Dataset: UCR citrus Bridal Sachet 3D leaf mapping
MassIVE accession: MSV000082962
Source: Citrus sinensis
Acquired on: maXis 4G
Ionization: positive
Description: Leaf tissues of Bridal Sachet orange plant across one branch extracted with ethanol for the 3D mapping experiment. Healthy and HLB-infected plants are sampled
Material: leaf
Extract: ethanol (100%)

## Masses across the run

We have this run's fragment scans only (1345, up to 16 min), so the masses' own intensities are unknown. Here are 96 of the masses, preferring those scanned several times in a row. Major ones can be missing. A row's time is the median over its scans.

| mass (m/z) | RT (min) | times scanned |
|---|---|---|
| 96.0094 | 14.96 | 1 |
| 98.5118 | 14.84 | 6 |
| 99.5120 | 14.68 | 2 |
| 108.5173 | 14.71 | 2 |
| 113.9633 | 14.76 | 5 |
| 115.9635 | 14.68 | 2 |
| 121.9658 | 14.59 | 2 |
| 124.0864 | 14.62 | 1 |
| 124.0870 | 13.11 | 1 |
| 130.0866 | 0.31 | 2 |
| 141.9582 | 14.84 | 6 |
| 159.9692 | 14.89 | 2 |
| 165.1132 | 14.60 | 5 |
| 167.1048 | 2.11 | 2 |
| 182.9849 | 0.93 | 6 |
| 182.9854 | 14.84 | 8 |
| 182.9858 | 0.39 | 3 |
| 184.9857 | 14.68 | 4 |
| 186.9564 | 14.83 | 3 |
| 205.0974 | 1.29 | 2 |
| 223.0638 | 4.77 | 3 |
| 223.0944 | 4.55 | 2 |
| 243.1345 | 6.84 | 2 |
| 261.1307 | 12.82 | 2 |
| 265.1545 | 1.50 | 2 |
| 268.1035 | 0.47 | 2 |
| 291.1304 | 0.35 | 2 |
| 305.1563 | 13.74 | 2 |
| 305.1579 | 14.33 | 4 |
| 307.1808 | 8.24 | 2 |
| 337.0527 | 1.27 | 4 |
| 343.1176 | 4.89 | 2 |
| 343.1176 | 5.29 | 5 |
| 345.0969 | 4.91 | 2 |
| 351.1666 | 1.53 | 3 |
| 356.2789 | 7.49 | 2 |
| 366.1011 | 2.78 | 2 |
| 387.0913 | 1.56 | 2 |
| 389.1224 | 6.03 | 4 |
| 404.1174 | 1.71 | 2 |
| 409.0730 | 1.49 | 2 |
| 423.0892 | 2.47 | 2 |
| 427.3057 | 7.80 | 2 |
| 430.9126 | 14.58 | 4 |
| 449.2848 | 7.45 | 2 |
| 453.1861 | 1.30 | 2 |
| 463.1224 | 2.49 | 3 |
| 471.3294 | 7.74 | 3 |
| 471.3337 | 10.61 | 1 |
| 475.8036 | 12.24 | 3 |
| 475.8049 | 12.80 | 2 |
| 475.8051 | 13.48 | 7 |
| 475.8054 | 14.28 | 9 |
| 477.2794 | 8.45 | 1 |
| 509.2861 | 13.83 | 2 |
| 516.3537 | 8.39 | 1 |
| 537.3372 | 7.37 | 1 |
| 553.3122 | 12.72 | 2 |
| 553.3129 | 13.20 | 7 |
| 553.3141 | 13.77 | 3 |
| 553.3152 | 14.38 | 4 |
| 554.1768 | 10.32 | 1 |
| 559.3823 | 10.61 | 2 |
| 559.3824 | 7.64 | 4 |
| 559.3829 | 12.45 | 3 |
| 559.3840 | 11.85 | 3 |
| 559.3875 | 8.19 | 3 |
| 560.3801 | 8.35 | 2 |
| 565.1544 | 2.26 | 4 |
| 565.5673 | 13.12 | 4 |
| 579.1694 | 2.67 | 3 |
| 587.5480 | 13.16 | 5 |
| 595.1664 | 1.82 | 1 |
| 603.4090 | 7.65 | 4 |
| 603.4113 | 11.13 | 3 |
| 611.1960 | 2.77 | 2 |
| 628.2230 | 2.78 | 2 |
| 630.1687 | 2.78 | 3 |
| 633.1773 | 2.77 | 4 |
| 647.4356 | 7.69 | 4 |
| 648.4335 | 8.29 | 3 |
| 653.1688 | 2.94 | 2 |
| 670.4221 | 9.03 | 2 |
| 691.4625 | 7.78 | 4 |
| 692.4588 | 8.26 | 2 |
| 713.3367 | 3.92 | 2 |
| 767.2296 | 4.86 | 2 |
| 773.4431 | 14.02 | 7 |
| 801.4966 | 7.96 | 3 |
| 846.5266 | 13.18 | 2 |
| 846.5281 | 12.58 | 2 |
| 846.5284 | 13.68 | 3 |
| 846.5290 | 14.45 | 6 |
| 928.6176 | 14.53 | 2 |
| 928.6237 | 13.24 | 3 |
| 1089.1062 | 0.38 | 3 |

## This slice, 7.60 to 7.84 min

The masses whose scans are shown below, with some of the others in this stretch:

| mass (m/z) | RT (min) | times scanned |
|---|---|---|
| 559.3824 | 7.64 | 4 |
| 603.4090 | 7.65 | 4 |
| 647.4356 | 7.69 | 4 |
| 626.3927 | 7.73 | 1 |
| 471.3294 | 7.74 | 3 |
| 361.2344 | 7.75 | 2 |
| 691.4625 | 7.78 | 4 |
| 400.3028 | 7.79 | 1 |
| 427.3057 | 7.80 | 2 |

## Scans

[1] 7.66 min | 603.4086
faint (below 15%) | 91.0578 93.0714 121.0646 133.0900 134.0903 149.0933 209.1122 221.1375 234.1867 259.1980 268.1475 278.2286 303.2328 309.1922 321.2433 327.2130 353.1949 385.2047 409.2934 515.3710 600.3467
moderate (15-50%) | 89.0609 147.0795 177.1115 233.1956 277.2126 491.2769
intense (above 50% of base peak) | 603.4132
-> Composition C32H59O10+; not identified further. This scan alone may not settle the call.

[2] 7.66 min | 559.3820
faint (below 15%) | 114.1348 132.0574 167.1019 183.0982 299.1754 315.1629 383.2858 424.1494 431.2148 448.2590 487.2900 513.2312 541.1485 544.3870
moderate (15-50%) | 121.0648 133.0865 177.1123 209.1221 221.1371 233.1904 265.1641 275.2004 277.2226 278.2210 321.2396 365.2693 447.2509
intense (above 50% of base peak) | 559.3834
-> Tentative composition C30H55O9+. This scan alone may not settle the call. Estimated probability 0.81.
Ranked candidates for C30H54O9 [M+H]+: CCCCCCCCc1ccc(OCCOCCOCCOCCOCCOCCOCCOCCO)cc1, p=0.14; Anapoe-X-114, CC(C)(C)CC(C)(C)c1ccc(OCCOCCOCCOCCOCCOCCOCCOCCO)cc1, p=0.06; CCCCCCCCCCc1ccc(OC(O)COCCOCCOCCOCCOCCOCCO)cc1, p=0.05; something else, p=0.75

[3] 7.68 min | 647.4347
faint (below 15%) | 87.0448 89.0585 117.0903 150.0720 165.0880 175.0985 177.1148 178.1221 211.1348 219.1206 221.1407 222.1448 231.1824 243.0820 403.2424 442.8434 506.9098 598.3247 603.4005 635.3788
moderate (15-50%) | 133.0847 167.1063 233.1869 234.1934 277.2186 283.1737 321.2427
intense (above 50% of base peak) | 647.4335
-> Tentative composition C34H63O11+. This scan alone may not settle the call.

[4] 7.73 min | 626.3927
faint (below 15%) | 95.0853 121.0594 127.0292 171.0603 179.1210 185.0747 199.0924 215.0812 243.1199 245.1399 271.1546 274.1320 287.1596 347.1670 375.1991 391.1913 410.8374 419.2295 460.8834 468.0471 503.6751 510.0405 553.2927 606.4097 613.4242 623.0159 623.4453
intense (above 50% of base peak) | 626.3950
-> By mass alone: 95.0853 C7H11+. No confident formula. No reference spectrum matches.

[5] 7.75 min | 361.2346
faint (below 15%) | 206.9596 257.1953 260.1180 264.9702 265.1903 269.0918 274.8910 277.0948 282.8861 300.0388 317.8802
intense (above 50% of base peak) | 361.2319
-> Tentative composition C20H34NaO4+. This scan alone may not settle the call.

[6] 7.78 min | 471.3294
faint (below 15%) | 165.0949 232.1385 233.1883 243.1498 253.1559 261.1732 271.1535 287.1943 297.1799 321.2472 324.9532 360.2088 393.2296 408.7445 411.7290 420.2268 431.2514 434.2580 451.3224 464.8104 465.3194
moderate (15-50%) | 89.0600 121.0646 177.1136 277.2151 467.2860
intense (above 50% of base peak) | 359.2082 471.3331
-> Tentative composition C26H47O7+. This scan alone may not settle the call. Estimated probability 0.82.
Ranked candidates for C26H46O7 [M+H]+: CCCCCCCCc1ccc(OCCOCCOCCOCCOCCOCCO)cc1, p=0.10; CCCCCCCCOCCOCCOCCOCCOCCOCCOc1ccccc1, p=0.10; CC(C)(C)CC(C)(C)c1ccc(OCCOCCOCCOCCOCCOCCO)cc1, p=0.08; CC(C)CCCCCc1ccccc1OCCOCCOCCOCCOCCOCCO, p=0.03; something else, p=0.69

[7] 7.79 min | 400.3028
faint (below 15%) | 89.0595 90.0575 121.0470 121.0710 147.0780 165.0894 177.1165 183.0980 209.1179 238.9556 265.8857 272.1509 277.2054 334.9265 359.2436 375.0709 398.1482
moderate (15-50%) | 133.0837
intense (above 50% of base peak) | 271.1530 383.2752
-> Precursor loses NH3 to 383.2752. Tentatively Triton X-45(n=4), CC(C)(C)CC(C)(C)c1ccc(OCCOCCOCCOCCO)cc1 (C22H38O5, [M+NH4]+). This scan alone may not settle the call. Estimated probability 0.52.
Ranked candidates for C22H38O5 [M+NH4]+: Triton X-45(n=4), CC(C)(C)CC(C)(C)c1ccc(OCCOCCOCCOCCO)cc1, p=0.52; something else, p=0.48

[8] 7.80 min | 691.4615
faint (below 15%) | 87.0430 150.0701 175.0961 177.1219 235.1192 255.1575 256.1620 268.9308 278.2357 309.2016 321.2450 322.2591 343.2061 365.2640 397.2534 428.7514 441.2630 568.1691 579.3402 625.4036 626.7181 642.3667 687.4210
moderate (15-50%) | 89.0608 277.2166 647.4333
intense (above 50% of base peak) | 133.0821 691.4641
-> Tentative composition C36H67O12+. This scan alone may not settle the call.

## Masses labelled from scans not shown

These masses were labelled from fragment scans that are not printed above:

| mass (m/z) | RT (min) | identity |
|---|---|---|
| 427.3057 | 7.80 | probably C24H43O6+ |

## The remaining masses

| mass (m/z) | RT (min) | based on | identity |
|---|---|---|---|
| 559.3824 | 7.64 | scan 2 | tentatively C30H55O9+ |
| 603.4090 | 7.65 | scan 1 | probably C32H59O10+ |
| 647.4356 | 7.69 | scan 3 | tentatively C34H63O11+ |
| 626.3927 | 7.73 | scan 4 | unassigned |
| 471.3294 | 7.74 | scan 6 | tentatively C26H47O7+ |
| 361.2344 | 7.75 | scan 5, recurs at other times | tentatively C20H34NaO4+ (perhaps background, or a peak's tail) |
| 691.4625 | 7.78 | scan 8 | tentatively C36H67O12+ |
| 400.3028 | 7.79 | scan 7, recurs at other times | tentatively Triton X-45(n=4), C22H38O5 [M+NH4]+, usually a lab contaminant (perhaps background, or a peak's tail) |